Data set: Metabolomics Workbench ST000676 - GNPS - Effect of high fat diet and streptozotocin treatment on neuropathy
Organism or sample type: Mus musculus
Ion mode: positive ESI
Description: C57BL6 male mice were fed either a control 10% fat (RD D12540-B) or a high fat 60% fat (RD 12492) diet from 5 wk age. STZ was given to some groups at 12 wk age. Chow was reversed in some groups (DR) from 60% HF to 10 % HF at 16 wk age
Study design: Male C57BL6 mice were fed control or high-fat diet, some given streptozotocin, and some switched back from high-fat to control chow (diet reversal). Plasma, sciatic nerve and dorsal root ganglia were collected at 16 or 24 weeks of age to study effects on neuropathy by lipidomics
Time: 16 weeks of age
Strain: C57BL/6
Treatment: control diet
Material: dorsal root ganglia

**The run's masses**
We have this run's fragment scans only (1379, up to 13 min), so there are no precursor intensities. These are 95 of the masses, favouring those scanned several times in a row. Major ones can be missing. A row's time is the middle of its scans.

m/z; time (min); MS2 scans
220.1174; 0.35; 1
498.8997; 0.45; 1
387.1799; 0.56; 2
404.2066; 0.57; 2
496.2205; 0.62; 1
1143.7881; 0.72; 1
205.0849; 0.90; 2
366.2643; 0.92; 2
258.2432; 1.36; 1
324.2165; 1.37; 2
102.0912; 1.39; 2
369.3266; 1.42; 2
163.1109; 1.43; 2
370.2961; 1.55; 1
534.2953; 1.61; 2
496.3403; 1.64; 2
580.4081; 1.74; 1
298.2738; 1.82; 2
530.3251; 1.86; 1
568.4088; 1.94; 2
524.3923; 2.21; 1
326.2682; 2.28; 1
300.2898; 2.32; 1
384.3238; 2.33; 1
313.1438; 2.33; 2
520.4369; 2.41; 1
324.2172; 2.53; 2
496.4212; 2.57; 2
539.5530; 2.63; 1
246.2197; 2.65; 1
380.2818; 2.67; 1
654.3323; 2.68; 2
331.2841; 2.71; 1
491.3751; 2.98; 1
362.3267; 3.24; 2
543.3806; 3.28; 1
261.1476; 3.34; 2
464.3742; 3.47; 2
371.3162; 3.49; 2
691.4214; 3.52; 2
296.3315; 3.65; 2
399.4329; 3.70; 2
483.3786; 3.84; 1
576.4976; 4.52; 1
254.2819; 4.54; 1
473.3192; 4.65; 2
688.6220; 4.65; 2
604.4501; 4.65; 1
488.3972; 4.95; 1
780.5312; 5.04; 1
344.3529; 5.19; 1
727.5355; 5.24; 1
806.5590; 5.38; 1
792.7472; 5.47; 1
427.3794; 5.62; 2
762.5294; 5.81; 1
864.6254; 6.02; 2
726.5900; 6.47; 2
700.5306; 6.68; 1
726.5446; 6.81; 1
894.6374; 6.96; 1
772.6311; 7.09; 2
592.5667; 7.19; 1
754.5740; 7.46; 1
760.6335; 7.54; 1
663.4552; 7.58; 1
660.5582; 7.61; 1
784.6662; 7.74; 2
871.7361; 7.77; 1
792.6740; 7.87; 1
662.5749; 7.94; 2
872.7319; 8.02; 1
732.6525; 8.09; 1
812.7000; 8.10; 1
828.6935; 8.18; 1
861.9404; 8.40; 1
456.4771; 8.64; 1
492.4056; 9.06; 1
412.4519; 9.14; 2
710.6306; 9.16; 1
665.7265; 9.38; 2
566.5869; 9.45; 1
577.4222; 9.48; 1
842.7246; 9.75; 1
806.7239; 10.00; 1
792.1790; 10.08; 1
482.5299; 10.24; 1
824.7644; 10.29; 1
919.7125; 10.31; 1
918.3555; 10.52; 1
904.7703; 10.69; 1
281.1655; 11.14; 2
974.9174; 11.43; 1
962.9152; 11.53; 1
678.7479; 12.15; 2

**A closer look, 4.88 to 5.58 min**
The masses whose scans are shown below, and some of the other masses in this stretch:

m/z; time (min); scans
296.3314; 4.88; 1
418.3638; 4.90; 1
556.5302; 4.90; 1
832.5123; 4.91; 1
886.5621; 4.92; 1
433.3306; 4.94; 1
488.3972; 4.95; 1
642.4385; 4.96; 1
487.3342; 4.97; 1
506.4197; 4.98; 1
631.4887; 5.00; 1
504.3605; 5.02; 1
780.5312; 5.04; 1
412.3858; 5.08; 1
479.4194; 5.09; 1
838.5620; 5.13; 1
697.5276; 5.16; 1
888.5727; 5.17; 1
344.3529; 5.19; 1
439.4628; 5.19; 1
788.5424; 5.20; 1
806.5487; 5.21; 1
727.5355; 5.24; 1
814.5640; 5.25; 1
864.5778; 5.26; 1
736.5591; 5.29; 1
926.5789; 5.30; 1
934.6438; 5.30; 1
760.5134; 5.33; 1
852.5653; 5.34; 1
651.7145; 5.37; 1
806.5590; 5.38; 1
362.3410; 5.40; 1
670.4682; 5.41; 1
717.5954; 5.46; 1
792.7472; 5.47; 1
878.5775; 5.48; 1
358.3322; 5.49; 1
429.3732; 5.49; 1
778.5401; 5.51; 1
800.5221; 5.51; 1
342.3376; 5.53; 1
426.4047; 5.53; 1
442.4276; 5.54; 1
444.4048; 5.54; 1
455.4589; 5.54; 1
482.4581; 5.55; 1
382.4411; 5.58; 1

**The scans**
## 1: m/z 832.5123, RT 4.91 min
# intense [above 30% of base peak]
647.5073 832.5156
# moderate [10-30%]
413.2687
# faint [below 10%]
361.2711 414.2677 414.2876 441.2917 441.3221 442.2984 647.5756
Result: PS 40:8, C46H74NO10P, [M+H]+; phosphatidylserine by its class-specific fragments.
Peaks:
413.2687 C26H37O4+
832.5156 C46H75NO10P+ precursor

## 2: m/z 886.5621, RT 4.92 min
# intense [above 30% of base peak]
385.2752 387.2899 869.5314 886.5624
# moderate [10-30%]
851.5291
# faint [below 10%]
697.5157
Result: Ion formula C50H81NO10P+; adduct and structure open.
Peaks:
387.2899 C25H39O3+
869.5314 C50H78O10P+ (NH3 lost)
886.5624 C50H81NO10P+ precursor

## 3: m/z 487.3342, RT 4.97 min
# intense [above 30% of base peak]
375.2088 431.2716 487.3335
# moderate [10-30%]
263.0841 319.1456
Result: C30H48O3P+; most likely C30H47O3P as [M+H]+. No structure assigned.
Ranked candidates for C30H47O3P [M+H]+:
CCP(=O)(Oc1ccc(C(C)(C)C)cc1C(C)(C)C)Oc1ccc(C(C)(C)C)cc1C(C)(C)C (in silico): 0.08
bis(2,4-ditert-butyl-6-methylphenyl) hydrogen phosphite, Cc1cc(C(C)(C)C)cc(C(C)(C)C)c1OP(O)Oc1c(C)cc(C(C)(C)C)cc1C(C)(C)C: 0.06
bis(2,4-ditert-butylphenyl) ethyl phosphite, CCOP(Oc1ccc(C(C)(C)C)cc1C(C)(C)C)Oc1ccc(C(C)(C)C)cc1C(C)(C)C: 0.04
bis(2,6-ditert-butyl-4-methylphenyl) hydrogen phosphite, Cc1cc(C(C)(C)C)c(OP(O)Oc2c(C(C)(C)C)cc(C)cc2C(C)(C)C)c(C(C)(C)C)c1: 0.04
not listed: 0.78
Peaks:
319.1456 C18H24O3P+ (C12H24 lost)
375.2088 C22H32O3P+ (C8H16 lost)
431.2716 C26H40O3P+ (C4H8 lost)
487.3335 C30H48O3P+ precursor

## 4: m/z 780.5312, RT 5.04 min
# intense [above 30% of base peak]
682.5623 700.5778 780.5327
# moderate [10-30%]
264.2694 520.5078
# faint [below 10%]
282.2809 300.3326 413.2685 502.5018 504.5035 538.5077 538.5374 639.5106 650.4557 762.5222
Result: C40H78NO11S+; most likely C40H77NO11S as [M+H]+. No structure assigned. Class: Sphingolipids.
Peaks:
264.2694 C18H34N+
413.2685 C26H37O4+
520.5078 C34H66NO2+
682.5623 C40H76NO7+ (H2O4S lost)
762.5222 C40H76NO10S+ (H2O lost)
780.5327 C40H78NO11S+ precursor

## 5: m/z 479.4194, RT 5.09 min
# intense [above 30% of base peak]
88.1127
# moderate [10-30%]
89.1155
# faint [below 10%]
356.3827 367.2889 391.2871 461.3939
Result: Low-mass fragments fit 88.1127 C5H14N+. Formula candidates: C29H55N2O3+, score 0.15.

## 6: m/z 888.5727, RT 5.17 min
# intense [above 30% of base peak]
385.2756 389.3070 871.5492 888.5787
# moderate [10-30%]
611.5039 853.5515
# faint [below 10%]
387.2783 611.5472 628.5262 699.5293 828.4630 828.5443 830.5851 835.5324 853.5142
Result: Ion formula C50H83NO10P+; adduct and structure open. Class: Glycerophospholipids.
Peaks:
871.5492 C50H80O10P+ (NH3 lost)
888.5787 C50H83NO10P+ precursor

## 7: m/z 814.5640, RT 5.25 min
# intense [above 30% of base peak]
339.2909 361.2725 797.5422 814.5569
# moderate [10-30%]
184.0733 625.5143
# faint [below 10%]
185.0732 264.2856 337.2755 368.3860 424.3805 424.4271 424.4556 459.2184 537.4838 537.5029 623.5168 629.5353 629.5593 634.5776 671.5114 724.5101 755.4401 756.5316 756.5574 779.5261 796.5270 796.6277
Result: Ion formula C44H81NO10P+; adduct and structure open.
Peaks:
184.0733 C5H15NO4P+
361.2725 C23H37O3+
368.3860 C24H50NO+
424.3805 C26H50NO3+
537.4838 C34H65O4+
623.5168 C38H72O4P+ (C6H9NO6 lost)
629.5353 C37H73O7+ (C7H8NO3P lost)
629.5593 C38H78O4P+ (C6H3NO6 lost)
814.5569 C44H81NO10P+ precursor

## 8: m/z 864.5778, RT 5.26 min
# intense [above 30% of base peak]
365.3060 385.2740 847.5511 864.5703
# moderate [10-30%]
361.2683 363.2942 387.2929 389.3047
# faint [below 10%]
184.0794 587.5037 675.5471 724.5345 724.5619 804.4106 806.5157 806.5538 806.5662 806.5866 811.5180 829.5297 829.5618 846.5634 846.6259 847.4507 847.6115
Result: Ion formula C48H83NO10P+; adduct and structure open. Class: Glycerophospholipids.
Peaks:
365.3060 C23H41O3+
385.2740 C25H37O3+
387.2929 C28H37N+•
389.3047 C25H41O3+
675.5471 C42H76O4P+ (C6H7NO6 lost)
806.5662 C46H81NO8P+ (C2H2O2 lost)
846.5634 C48H81NO9P+ (H2O lost)
847.5511 C48H80O10P+ (NH3 lost)
864.5703 C48H83NO10P+ precursor

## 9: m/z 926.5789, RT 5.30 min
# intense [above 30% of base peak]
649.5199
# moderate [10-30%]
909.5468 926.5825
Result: C49H85NO13P+; most likely C49H81O13P as [M+NH4]+. No structure assigned.
Peaks:
909.5468 C49H82O13P+ (NH3 lost)
926.5825 C49H85NO13P+ precursor

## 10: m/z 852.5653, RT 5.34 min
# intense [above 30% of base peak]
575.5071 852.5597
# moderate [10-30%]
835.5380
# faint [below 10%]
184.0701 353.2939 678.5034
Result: Ion formula C43H83NO13P+; adduct and structure open.
Peaks:
575.5071 C40H65NO+•
852.5597 C43H83NO13P+ precursor

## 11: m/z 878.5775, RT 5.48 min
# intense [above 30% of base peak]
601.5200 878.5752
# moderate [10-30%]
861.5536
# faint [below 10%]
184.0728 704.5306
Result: C45H85NO13P+; most likely C45H81O13P as [M+NH4]+. No structure assigned. Class: Glycerophospholipids.
Peaks:
601.5200 C39H69O4+
704.5306 C38H74NO10+ (C7H11O3P lost)
878.5752 C45H85NO13P+ precursor

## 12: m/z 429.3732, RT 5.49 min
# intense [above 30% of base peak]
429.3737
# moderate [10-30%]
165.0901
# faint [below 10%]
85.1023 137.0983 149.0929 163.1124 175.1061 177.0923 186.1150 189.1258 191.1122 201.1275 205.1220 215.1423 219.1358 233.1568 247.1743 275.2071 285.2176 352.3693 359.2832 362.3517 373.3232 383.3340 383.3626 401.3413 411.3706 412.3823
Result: Ion formula C29H49O2+; adduct and structure open. Class: Prenol lipids. This scan alone may not settle the call.
Ranked candidates for C29H48O2 [M+H]+:
Cc1c(C)c2c(c(C)c1O)C=CC(C)(CCCC(C)CCCC(C)CCCC(C)C)O2: 0.24
C=C(C)C(CCC(C)CCCC(C)C)CCC1(C)CCc2c(C)c(O)c(C)c(C)c2O1: 0.04
not listed: 0.72
Peaks:
163.1124 C11H15O+
165.0901 C10H13O2+
201.1275 C14H17O+
205.1220 C13H17O2+
215.1423 C15H19O+
401.3413 C27H45O2+ (C2H4 lost)
429.3737 C29H49O2+ precursor

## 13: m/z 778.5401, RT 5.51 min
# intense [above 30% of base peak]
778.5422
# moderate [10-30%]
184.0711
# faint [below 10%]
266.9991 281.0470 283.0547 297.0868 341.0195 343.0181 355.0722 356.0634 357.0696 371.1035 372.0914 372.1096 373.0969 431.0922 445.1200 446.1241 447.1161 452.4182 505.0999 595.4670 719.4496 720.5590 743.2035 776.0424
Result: Ion formula C44H77NO8P+; adduct and structure open.

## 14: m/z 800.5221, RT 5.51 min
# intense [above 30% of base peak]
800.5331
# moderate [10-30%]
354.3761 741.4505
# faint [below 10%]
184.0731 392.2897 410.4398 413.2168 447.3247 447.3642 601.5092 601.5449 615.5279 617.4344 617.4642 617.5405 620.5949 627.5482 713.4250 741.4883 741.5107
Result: Ion formula probably C44H76NNaO8P+. This scan alone may not settle the call.

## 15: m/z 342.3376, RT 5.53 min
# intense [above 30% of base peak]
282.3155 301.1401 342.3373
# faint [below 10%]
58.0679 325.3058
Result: Ion formula probably C21H44NO2+.

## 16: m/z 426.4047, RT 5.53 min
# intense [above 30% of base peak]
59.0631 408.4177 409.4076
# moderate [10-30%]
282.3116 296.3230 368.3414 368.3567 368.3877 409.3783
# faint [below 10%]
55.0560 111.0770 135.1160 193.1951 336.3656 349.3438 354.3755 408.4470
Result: Precursor loses NH3 to 409.3783. Low-mass fragments fit 135.1160 C10H15+.

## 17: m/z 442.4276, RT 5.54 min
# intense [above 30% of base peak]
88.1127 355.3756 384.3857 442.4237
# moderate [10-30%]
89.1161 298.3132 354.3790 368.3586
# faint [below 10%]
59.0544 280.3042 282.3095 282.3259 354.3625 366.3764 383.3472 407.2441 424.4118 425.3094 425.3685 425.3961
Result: Ion formula probably C27H56NO3+. This scan alone may not settle the call.

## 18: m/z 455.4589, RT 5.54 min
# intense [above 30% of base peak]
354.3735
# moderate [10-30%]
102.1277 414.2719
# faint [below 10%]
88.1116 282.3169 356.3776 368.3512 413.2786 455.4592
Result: Low-mass fragments fit 102.1277 C6H16N+. Formula candidates: C28H59N2O2+, score 0.50.

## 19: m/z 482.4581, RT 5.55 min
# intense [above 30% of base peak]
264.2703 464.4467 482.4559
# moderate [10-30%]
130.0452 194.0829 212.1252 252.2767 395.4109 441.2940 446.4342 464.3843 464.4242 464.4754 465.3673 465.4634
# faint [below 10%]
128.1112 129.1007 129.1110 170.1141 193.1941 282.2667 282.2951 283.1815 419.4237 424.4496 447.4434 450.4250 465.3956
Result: Ion formula C30H60NO3+; adduct and structure open. This scan alone may not settle the call.

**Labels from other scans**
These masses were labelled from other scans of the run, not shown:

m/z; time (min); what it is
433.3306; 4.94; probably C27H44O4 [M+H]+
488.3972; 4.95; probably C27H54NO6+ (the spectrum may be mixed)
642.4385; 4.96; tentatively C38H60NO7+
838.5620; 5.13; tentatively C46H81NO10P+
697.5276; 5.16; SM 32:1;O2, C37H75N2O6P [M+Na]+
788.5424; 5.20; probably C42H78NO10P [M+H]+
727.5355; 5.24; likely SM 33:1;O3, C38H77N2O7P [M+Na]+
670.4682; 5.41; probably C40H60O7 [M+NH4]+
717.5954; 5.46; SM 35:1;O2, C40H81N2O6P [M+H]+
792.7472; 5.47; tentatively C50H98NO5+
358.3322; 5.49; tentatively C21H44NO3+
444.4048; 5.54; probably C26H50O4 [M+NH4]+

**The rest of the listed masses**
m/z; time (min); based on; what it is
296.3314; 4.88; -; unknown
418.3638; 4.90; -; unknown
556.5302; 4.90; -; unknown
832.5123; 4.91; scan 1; PS 40:8, C46H74NO10P [M+H]+
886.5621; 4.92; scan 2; C50H81NO10P+
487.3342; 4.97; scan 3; probably C30H47O3P [M+H]+
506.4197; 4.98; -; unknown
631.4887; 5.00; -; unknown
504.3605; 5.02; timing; probably [M+NH4]+ of the molecule that gives 487.3342 (C30H47O3P)
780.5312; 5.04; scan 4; probably C40H77NO11S [M+H]+
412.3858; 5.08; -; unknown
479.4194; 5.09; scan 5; unknown
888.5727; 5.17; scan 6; C50H83NO10P+
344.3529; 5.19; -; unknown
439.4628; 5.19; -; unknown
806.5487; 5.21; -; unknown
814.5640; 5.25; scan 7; C44H81NO10P+
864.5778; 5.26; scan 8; C48H83NO10P+
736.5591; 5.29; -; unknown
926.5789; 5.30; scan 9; probably C49H81O13P [M+NH4]+
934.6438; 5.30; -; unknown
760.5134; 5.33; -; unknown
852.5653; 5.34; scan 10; C43H83NO13P+
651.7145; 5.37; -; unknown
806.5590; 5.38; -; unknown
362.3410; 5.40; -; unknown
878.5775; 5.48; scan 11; probably C45H81O13P [M+NH4]+
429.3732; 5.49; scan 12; probably C29H49O2+
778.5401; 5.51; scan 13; probably C44H77NO8P+
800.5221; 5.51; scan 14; tentatively C44H76NNaO8P+
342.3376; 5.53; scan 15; tentatively C21H44NO2+
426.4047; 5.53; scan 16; unknown
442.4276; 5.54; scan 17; tentatively C27H56NO3+
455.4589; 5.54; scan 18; unknown
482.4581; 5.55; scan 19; probably C30H60NO3+
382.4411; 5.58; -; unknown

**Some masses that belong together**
- At 4.97 min, 2 masses probably come from one molecule, C30H47O3P: 487.3342 [M+H]+ and 504.3605 [M+NH4]+.